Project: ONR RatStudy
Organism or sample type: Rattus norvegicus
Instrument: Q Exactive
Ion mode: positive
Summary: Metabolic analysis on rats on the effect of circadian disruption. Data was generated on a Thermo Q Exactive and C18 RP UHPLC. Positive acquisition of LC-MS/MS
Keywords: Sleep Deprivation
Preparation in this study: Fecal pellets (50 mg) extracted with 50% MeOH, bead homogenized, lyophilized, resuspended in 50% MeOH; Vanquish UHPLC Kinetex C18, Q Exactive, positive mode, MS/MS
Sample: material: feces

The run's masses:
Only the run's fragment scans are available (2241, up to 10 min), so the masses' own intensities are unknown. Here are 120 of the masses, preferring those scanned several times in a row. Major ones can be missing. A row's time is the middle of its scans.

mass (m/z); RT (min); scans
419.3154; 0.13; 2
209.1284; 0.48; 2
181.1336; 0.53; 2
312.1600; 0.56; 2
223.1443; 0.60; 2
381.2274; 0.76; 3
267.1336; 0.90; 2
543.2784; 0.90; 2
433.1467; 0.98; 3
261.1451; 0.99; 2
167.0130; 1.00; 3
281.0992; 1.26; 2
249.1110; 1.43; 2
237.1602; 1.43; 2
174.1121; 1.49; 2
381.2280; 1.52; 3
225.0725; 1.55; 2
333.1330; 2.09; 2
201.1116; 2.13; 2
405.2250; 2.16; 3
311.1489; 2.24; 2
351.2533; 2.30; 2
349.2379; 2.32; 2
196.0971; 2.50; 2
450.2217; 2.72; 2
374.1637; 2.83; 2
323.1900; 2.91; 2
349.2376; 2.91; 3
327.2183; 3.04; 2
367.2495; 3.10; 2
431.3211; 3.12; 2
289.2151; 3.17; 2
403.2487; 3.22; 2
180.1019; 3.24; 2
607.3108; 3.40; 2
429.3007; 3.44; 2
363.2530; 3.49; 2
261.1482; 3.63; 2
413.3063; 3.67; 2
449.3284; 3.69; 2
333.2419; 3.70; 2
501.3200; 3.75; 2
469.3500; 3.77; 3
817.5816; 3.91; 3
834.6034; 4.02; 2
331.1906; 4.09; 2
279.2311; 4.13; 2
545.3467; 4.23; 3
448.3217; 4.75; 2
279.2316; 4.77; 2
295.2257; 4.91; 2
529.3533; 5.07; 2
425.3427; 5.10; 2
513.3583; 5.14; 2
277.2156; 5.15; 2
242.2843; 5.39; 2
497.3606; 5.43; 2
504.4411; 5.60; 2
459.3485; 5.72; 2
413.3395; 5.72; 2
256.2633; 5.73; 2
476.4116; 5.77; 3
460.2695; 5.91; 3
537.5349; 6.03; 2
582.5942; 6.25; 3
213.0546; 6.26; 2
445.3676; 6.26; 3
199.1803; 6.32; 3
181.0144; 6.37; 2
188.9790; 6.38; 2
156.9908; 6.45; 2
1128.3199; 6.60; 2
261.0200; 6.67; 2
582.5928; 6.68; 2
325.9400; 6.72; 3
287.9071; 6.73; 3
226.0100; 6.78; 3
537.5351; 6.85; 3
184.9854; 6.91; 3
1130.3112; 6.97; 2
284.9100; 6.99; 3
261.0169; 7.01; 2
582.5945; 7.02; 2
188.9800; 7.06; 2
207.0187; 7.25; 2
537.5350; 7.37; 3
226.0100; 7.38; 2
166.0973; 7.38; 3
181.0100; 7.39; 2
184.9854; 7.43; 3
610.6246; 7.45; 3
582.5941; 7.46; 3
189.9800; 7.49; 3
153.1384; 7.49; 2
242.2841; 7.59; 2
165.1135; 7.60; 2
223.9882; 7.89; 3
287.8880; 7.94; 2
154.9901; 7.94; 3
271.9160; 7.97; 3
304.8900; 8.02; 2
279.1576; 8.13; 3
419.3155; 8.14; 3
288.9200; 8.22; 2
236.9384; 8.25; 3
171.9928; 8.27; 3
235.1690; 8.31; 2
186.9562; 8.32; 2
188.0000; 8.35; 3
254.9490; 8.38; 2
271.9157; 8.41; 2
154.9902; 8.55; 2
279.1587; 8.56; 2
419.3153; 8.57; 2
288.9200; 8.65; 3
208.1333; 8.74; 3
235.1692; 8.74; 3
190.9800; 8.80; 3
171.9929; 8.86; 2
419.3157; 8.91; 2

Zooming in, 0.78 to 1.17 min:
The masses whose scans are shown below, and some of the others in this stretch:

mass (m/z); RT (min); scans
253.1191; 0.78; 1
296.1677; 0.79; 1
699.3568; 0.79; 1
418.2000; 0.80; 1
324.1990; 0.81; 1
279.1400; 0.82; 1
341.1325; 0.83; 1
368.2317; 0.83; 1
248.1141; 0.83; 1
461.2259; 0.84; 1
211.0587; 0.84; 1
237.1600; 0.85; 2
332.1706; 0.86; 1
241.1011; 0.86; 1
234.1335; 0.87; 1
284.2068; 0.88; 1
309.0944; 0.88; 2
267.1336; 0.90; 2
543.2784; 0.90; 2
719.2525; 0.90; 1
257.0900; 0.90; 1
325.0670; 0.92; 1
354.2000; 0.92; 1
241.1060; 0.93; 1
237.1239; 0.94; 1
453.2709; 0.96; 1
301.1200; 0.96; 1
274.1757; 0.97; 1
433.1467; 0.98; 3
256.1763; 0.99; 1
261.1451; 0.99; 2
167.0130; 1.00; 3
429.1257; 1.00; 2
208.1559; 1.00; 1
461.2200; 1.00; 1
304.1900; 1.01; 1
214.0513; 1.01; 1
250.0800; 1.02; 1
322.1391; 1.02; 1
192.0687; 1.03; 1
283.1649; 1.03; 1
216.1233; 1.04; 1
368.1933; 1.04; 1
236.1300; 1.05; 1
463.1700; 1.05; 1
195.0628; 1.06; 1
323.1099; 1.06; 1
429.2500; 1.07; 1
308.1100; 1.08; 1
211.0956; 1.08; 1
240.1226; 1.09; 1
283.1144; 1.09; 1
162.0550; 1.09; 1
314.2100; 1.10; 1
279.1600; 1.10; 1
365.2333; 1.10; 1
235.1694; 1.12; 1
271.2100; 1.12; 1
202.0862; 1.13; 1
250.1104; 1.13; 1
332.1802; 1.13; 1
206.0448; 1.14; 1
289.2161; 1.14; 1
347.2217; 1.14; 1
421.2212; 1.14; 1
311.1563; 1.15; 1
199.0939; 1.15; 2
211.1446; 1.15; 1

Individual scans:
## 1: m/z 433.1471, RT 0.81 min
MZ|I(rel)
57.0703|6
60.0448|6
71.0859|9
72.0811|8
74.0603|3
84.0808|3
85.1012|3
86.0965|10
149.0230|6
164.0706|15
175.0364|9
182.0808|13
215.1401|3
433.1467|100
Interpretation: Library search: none. Formula: undetermined. Low-mass fragments fit 86.0965 C5H12N+, 85.1012 C6H13+, 84.0808 C5H10N+, 74.0603 C3H8NO+, 72.0811 C4H10N+, 71.0859 C5H11+, 60.0448 C2H6NO+, 57.0703 C4H9+. Possible markers: 86.0965 (leucine or isoleucine immonium), 84.0808 (lysine or pipecolate immonium).

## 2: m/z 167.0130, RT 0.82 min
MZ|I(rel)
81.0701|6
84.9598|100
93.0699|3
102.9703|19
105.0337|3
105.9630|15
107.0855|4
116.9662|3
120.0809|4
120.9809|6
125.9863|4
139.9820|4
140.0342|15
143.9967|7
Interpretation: Likely calcium adduct ion: CaC5H7N2O2+.

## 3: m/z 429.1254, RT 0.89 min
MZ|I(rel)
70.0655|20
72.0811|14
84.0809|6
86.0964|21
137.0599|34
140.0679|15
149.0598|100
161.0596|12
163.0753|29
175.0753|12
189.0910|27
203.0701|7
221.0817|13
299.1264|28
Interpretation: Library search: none. Formula: undetermined. Low-mass fragments fit 86.0964 C5H12N+, 84.0809 C5H10N+, 72.0811 C4H10N+, 70.0655 C4H8N+. Possible markers: 86.0964 (leucine or isoleucine immonium), 70.0655 (proline immonium).

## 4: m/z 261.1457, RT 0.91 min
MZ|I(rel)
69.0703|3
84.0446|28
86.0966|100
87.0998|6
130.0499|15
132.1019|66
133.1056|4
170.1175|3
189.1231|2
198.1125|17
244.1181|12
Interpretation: Putatively gamma-Glutamylleucine (C11H20N2O5, [M+H]+): CC(C)CC(N=C(O)CCC(N)C(=O)O)C(=O)O Stereochemistry is not determined. Compound class: Carboxylic acids and derivatives.
Fragment ions:
m/z 84.0446 C4H6NO+
m/z 86.0966 C5H12N+
m/z 130.0499 C5H8NO3+
m/z 132.1019 C6H14NO2+
m/z 170.1175 C9H16NO2+ loss of C2H5NO3
m/z 198.1125 C10H16NO3+ loss of CH5NO2
m/z 244.1181 C11H18NO5+ loss of NH3

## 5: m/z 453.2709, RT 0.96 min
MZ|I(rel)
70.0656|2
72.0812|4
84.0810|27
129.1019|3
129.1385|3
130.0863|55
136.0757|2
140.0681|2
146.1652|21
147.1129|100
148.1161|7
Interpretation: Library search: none. Formula candidates: C22H37N4O6+ 0.13. Low-mass fragments fit 146.1652 C7H20N3+, 84.0810 C5H10N+. Possible markers: 84.0810 (lysine or pipecolate immonium).

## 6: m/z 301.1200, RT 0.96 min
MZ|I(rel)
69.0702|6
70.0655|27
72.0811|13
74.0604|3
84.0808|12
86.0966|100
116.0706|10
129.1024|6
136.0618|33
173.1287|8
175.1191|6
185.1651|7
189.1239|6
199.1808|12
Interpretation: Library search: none. Formula: undetermined. Low-mass fragments fit 116.0706 C5H10NO2+, 86.0966 C5H12N+, 84.0808 C5H10N+, 72.0811 C4H10N+, 70.0655 C4H8N+, 69.0702 C5H9+. Possible markers: 86.0966 (leucine or isoleucine immonium), 70.0655 (proline immonium).

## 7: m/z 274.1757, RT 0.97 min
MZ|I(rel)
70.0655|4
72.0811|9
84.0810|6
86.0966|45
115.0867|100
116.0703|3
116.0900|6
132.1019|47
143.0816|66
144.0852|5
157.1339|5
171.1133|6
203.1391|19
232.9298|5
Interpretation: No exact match. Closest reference: Ala-Ala-Ala, CC(N)C(=O)NC(C)C(=O)NC(C)C(=O)O ([M+H]+ 232.1292), shifted by +42.0470 (+C3H6). That gives C12H23N3O4 ([M+H]+). The formula is firmer than the structure.
Fragment ions:
m/z 115.0867 C5H11N2O+
m/z 132.1019 C6H14NO2+
m/z 143.0816 C6H11N2O2+
m/z 157.1339 C8H17N2O+
m/z 203.1391 C9H19N2O3+ loss of C3H5NO

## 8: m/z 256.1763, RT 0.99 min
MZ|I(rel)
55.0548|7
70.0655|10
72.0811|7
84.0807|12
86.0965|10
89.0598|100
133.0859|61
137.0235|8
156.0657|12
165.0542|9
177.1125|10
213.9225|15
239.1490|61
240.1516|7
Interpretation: Likely pentaethylene glycol, OCCOCCOCCOCCOCCO (C10H22O6, [M+NH4]+). Class: Organooxygen compounds.
Possible structures for C10H22O6 [M+NH4]+ (probability):
0.85 pentaethylene glycol, OCCOCCOCCOCCOCCO
0.15 not listed
Fragment ions:
m/z 55.0548 C4H7+
m/z 89.0598 C4H9O2+
m/z 133.0859 C6H13O3+
m/z 177.1125 C8H17O4+
m/z 239.1490 C10H23O6+ loss of NH3

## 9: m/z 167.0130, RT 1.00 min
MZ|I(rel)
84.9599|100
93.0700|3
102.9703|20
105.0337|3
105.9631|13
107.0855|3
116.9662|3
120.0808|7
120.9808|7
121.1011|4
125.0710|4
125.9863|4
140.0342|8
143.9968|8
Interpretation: Reads as inorganic or metal-containing ion.

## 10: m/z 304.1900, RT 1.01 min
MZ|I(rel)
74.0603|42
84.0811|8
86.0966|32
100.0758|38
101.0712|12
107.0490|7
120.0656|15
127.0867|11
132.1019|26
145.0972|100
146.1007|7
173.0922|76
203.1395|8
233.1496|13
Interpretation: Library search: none. Formula: undetermined. Low-mass fragments fit 120.0656 C4H10NO3+, 101.0712 C4H9N2O+, 86.0966 C5H12N+, 84.0811 C5H10N+, 74.0603 C3H8NO+. Possible markers: 86.0966 (leucine or isoleucine immonium).

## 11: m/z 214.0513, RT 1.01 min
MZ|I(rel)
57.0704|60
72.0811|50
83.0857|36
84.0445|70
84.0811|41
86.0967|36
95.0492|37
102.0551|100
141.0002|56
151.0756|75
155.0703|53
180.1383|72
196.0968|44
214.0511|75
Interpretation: Likely N-acetyl-dl-methionine, CSCCC(NC(C)=O)C(=O)O (C7H13NO3S, [M+Na]+). Class: Carboxylic acids and derivatives. This ion alone may not settle the call.
Fragment ions:
m/z 57.0704 C4H9+
m/z 72.0811 C4H10N+
m/z 83.0857 C6H11+
m/z 84.0445 C4H6NO+
m/z 84.0811 C5H10N+
m/z 86.0967 C5H12N+
m/z 95.0492 C6H7O+
m/z 102.0551 C4H8NO2+
m/z 141.0002 C6H5O2S+
m/z 214.0511 C7H13NNaO3S+ precursor

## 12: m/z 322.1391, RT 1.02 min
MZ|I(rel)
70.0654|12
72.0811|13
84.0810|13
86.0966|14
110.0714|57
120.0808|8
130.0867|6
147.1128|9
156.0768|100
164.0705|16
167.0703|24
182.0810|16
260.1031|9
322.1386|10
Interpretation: C15H20N3O5+; most likely C15H19N3O5 as [M+H]+. No structure assigned. Class: Carboxylic acids and derivatives.
Possible structures for C15H19N3O5 [M+H]+ (probability):
0.15 COc1cc(CNC(Cc2cnc[nH]2)C(=O)O)cc(OC)c1O
0.85 not listed
Fragment ions:
m/z 70.0654 C4H8N+
m/z 72.0811 C4H10N+
m/z 84.0810 C5H10N+
m/z 86.0966 C5H12N+
m/z 110.0714 C5H8N3+
m/z 120.0808 C8H10N+
m/z 130.0867 C6H12NO2+
m/z 147.1128 C6H15N2O2+
m/z 156.0768 C6H10N3O2+
m/z 164.0705 C9H10NO2+
m/z 167.0703 C9H11O3+
m/z 182.0810 C9H12NO3+
m/z 260.1031 C13H14N3O3+ loss of C2H6O2
m/z 322.1386 C15H20N3O5+ precursor

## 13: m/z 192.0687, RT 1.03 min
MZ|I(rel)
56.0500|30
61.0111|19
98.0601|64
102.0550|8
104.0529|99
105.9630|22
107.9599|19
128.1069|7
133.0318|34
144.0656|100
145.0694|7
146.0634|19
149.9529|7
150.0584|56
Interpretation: Comes out with scan 11, and the two masses fit one molecule, C7H13NO3S, as [M+Na]+ there and [M+H]+ here. Level 2: N-acetyl-dl-methionine | C7H13NO3S | [M+H]+ | CSCCC(NC(C)=O)C(=O)O The spectrum does not separate it from CCCC(=O)NC(CS)C(=O)O. Compound class: Organic acids and derivatives > Carboxylic acids and derivatives.
Fragment ions:
m/z 56.0500 C3H6N+
m/z 61.0111 C2H5S+
m/z 98.0601 C5H8NO+ loss of C2H6O2S
m/z 102.0550 C4H8NO2+ loss of C3H6OS
m/z 104.0529 C4H10NS+ loss of C3H4O3
m/z 133.0318 C5H9O2S+ loss of C2H5NO
m/z 144.0656 C6H10NO3+ loss of CH4S
m/z 146.0634 C6H12NOS+ loss of CH2O2
m/z 150.0584 C5H12NO2S+ loss of C2H2O

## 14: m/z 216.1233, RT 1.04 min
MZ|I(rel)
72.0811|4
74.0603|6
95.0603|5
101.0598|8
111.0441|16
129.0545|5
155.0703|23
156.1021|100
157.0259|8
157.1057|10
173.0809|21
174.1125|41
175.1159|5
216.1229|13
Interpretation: C10H18NO4+; most likely C10H17NO4 as [M+H]+. No structure assigned.
Fragment ions:
m/z 72.0811 C4H10N+
m/z 74.0603 C3H8NO+
m/z 101.0598 C5H9O2+
m/z 111.0441 C6H7O2+
m/z 129.0545 C6H9O3+ loss of C4H9NO
m/z 155.0703 C8H11O3+ loss of C2H7NO
m/z 156.1021 C8H14NO2+ loss of C2H4O2
m/z 173.0809 C8H13O4+ loss of C2H5N
m/z 174.1125 C8H16NO3+ loss of C2H2O
m/z 216.1229 C10H18NO4+ precursor

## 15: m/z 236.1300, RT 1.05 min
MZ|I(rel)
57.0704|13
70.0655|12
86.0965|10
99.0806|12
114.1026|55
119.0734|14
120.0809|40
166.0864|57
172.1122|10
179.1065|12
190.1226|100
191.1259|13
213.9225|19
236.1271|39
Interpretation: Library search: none. Formula: undetermined. Low-mass fragments fit 172.1122 C12H14N+, 120.0809 C8H10N+, 86.0965 C5H12N+, 70.0655 C4H8N+, 57.0704 C4H9+. Possible markers: 120.0809 (phenylalanine immonium).

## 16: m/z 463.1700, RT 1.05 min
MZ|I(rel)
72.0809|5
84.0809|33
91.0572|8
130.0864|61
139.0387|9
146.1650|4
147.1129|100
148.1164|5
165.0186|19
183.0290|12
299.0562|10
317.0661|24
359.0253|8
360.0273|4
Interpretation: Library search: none. Formula: undetermined. Low-mass fragments fit 147.1129 C6H15N2O2+, 84.0809 C5H10N+. Possible markers: 84.0809 (lysine or pipecolate immonium).

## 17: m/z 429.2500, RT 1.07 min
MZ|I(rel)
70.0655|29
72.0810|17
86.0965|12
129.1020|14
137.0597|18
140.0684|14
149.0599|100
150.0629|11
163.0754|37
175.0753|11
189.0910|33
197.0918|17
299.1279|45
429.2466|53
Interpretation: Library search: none. Formula: undetermined. Low-mass fragments fit 86.0965 C5H12N+, 72.0810 C4H10N+, 70.0655 C4H8N+. Possible markers: 70.0655 (proline immonium).

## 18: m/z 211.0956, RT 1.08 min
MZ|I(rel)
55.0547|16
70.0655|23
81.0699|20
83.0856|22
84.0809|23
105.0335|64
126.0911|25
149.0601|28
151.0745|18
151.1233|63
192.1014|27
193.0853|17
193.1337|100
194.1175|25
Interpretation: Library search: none. Formula: undetermined. Mass differences fit H2O to 193.0853, C2H4O2 to 151.0745. Low-mass fragments fit 83.0856 C6H11+, 81.0699 C6H9+, 70.0655 C4H8N+, 55.0547 C4H7+. Possible markers: 70.0655 (proline immonium).

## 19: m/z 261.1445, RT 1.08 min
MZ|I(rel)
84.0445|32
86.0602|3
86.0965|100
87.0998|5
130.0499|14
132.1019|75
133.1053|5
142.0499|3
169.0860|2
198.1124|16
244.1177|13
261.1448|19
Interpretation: Putatively gamma-Glutamylleucine (C11H20N2O5, [M+H]+): CC(C)CC(N=C(O)CCC(N)C(=O)O)C(=O)O A positional isomer or stereoisomer could give the same spectrum.
Fragment ions:
m/z 84.0445 C4H6NO+
m/z 86.0602 C4H8NO+
m/z 86.0965 C5H12N+
m/z 130.0499 C5H8NO3+
m/z 132.1019 C6H14NO2+
m/z 142.0499 C6H8NO3+
m/z 169.0860 C9H13O3+ loss of C2H8N2O2
m/z 198.1124 C10H16NO3+ loss of CH5NO2
m/z 244.1177 C11H18NO5+ loss of NH3
m/z 261.1448 C11H21N2O5+ precursor

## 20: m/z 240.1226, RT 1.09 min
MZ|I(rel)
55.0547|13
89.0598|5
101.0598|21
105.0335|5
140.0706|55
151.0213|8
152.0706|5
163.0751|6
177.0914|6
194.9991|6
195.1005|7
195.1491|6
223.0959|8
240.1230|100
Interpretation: Best ion formula, uncertain: C12H18NO4+.
Fragment ions:
m/z 55.0547 C4H7+
m/z 89.0598 C4H9O2+
m/z 101.0598 C5H9O2+
m/z 105.0335 C7H5O+
m/z 140.0706 C7H10NO2+
m/z 152.0706 C8H10NO2+ loss of C4H8O2
m/z 163.0751 C10H11O2+ loss of C2H7NO2
m/z 177.0914 C11H13O2+ loss of CH5NO2
m/z 195.1005 C11H15O3+ loss of CH3NO
m/z 223.0959 C12H15O4+ loss of NH3
m/z 240.1230 C12H18NO4+ precursor

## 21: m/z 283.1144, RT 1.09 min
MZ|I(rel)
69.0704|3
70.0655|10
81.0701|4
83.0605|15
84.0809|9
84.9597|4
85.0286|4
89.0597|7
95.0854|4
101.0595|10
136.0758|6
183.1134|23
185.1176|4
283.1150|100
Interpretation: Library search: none. Formula candidates: C10H23N2O3S2+ 0.61; C10H15N6O4+ 0.12. The first would be C10H22N2O3S2 as [M+H]+. If C10H23N2O3S2+: assigned product ions: 183.1134 C9H15N2O2+, 136.0758 C8H10NO+, 101.0595 C5H9O2+, 95.0854 C7H11+, 89.0597 C4H9O2+, 85.0286 C4H5O2+, 84.0809 C5H10N+, 83.0605 C4H7N2+, 81.0701 C6H9+, 70.0655 C4H8N+, 69.0704 C5H9+.

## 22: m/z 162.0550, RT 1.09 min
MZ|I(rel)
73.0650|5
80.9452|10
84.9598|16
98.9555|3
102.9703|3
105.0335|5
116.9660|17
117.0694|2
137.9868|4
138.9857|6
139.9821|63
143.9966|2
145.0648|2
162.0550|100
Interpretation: Likely magnesium adduct ion: MgC3H12N3OS+.

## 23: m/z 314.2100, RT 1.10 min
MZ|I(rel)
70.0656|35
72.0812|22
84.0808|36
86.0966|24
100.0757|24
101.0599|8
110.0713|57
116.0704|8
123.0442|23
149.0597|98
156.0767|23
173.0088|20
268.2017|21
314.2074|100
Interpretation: Best ion formula, uncertain: C15H28N3O4+.
Fragment ions:
m/z 70.0656 C4H8N+
m/z 72.0812 C4H10N+
m/z 84.0808 C5H10N+
m/z 86.0966 C5H12N+
m/z 100.0757 C5H10NO+
m/z 101.0599 C5H9O2+
m/z 110.0713 C5H8N3+
m/z 116.0704 C5H10NO2+
m/z 123.0442 C7H7O2+
m/z 149.0597 C9H9O2+
m/z 156.0767 C6H10N3O2+
m/z 268.2017 C14H26N3O2+ loss of CH2O2
m/z 314.2074 C15H28N3O4+ precursor

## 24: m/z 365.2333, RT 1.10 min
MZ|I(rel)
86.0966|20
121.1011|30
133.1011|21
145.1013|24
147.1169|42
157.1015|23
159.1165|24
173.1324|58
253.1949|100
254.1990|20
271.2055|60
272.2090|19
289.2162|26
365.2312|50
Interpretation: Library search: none. Formula candidates: C22H29N4O+ 0.44. Low-mass fragments fit 173.1324 C13H17+, 159.1165 C12H15+, 157.1015 C12H13+, 147.1169 C11H15+, 145.1013 C11H13+, 133.1011 C10H13+, 86.0966 C5H12N+. Possible markers: 86.0966 (leucine or isoleucine immonium).

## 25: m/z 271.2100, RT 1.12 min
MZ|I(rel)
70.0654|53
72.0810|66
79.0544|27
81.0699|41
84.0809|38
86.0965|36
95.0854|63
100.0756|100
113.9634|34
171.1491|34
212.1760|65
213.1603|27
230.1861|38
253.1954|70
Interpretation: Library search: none. Formula: undetermined. Low-mass fragments fit 95.0854 C7H11+, 86.0965 C5H12N+, 81.0699 C6H9+, 72.0810 C4H10N+, 70.0654 C4H8N+. Possible markers: 86.0965 (leucine or isoleucine immonium), 70.0654 (proline immonium).

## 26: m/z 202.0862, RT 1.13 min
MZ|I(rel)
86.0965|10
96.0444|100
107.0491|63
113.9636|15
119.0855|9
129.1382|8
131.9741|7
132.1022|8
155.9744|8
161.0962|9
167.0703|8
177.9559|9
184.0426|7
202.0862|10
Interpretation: Best ion formula, uncertain: C12H12NO2+.
Possible structures for C12H11NO2 [M+H]+ (probability):
0.21 4-(pyridin-3-yloxymethyl)phenol, Oc1ccc(COc2cccnc2)cc1
0.05 1-[(4-hydroxyphenyl)methyl]pyridin-4-one, O=c1ccn(Cc2ccc(O)cc2)cc1
0.74 not listed
Fragment ions:
m/z 96.0444 C5H6NO+
m/z 107.0491 C7H7O+ loss of C5H5NO
m/z 119.0855 C9H11+ loss of C3HNO2
m/z 202.0862 C12H12NO2+ precursor

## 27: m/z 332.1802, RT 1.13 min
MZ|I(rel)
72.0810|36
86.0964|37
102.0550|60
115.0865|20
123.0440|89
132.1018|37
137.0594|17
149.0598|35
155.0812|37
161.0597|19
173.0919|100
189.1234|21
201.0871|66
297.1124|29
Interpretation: C14H26N3O6+; most likely C14H25N3O6 as [M+H]+. No structure assigned.
Fragment ions:
m/z 72.0810 C4H10N+
m/z 86.0964 C5H12N+
m/z 102.0550 C4H8NO2+
m/z 115.0865 C5H11N2O+
m/z 123.0440 C7H7O2+
m/z 132.1018 C6H14NO2+
m/z 137.0594 C8H9O2+
m/z 149.0598 C9H9O2+
m/z 155.0812 C7H11N2O2+
m/z 161.0597 C10H9O2+
m/z 173.0919 C7H13N2O3+
m/z 189.1234 C8H17N2O3+
m/z 201.0871 C8H13N2O4+

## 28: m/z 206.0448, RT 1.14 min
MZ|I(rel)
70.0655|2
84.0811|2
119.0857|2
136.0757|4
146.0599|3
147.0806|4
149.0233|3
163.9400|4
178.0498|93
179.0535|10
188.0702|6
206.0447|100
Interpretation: Tentatively xanthurenic acid, O=C(O)c1cc(O)c2cccc(O)c2n1 (C10H7NO4, [M+H]+). Class: Quinolines and derivatives.
Possible structures for C10H7NO4 [M+H]+ (probability):
0.67 xanthurenic acid, O=C(O)c1cc(O)c2cccc(O)c2n1
0.33 not listed
Fragment ions:
m/z 178.0498 C9H8NO3+ loss of CO
m/z 206.0447 C10H8NO4+ precursor

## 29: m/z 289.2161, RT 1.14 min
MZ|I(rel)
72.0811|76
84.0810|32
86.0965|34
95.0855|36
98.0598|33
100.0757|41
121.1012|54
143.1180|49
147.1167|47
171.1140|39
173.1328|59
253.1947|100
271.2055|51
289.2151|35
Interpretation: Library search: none. Formula: undetermined. Mass differences fit H2O to 271.2055, 2 H2O to 253.1947. Low-mass fragments fit 173.1328 C13H17+, 147.1167 C11H15+, 95.0855 C7H11+, 86.0965 C5H12N+, 84.0810 C5H10N+, 72.0811 C4H10N+. Possible markers: 86.0965 (leucine or isoleucine immonium), 84.0810 (lysine or pipecolate immonium).

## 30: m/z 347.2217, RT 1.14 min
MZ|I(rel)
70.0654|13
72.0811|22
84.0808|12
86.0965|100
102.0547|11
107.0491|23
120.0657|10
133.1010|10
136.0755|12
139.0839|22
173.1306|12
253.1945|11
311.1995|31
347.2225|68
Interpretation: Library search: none. Formula: undetermined. Mass differences fit 2 H2O to 311.1995. Low-mass fragments fit 133.1010 C10H13+, 120.0657 C4H10NO3+, 102.0547 C4H8NO2+, 86.0965 C5H12N+, 84.0808 C5H10N+, 72.0811 C4H10N+, 70.0654 C4H8N+. Possible markers: 86.0965 (leucine or isoleucine immonium).

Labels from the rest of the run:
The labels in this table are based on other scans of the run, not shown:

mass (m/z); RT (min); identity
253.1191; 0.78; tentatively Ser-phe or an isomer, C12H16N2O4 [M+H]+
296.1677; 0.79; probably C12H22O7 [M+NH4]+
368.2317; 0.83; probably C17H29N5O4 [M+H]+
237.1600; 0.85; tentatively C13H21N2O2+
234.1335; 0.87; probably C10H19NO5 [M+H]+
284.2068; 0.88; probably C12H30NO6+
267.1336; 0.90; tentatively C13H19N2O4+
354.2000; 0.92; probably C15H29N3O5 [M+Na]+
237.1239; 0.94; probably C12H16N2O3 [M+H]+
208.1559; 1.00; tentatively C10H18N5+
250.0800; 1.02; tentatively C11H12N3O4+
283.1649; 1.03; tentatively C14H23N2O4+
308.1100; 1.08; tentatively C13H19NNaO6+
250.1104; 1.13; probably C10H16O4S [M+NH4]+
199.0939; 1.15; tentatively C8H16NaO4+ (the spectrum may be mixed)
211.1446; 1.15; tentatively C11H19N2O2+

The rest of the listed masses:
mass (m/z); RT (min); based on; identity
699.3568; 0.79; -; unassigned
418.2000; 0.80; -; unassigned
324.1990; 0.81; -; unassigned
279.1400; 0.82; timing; probably [M+H]+ of the molecule that gives 296.1677 (C12H22O7)
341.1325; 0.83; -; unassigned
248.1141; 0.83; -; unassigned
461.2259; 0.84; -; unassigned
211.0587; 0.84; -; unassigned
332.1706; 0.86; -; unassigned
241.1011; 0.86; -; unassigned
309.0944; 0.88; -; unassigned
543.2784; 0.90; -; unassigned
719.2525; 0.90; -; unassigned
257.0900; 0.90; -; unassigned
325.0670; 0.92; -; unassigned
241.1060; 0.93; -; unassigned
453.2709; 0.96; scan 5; unassigned
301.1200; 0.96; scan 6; unassigned
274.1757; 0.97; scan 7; probably C12H23N3O4 [M+H]+
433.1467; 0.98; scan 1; unassigned
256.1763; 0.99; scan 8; likely pentaethylene glycol, C10H22O6 [M+NH4]+, usually a lab contaminant
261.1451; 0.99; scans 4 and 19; putatively gamma-Glutamylleucine or an isomer, C11H20N2O5 [M+H]+
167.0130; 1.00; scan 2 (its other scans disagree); probably a calcium adduct ion
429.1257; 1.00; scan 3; unassigned
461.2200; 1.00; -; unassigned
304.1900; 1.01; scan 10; unassigned
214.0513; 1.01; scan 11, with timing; probably [M+Na]+ of the molecule that gives 192.0687 (putatively N-acetyl-dl-methionine or an isomer)
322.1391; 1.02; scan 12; probably C15H19N3O5 [M+H]+
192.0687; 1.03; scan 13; putatively N-acetyl-dl-methionine or an isomer, C7H13NO3S [M+H]+
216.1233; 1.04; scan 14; probably C10H17NO4 [M+H]+
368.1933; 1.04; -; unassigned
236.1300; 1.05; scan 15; unassigned
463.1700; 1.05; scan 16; unassigned
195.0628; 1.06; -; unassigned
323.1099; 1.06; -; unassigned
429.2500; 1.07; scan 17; unassigned
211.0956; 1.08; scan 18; unassigned
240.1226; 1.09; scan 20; tentatively C12H18NO4+
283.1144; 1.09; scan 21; unassigned
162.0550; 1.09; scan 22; probably a magnesium adduct ion
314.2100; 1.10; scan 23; tentatively C15H28N3O4+
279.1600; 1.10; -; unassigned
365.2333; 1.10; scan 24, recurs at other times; unassigned (perhaps background, or a peak's tail)
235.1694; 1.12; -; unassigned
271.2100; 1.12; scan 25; unassigned
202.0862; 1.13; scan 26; tentatively C12H12NO2+
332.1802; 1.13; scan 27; probably C14H25N3O6 [M+H]+
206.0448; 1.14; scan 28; tentatively xanthurenic acid, C10H7NO4 [M+H]+
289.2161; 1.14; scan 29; unassigned
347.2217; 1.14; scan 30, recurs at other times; unassigned (perhaps background, or a peak's tail)
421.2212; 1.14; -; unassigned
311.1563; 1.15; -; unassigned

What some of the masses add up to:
- At 0.79 min, 2 masses probably come from one molecule, C12H22O7: 296.1677 [M+NH4]+ and 279.1400 [M+H]+.
- At 1.03 min, 2 masses probably come from one molecule, putatively N-acetyl-dl-methionine or an isomer (C7H13NO3S): 192.0687 [M+H]+ and 214.0513 [M+Na]+.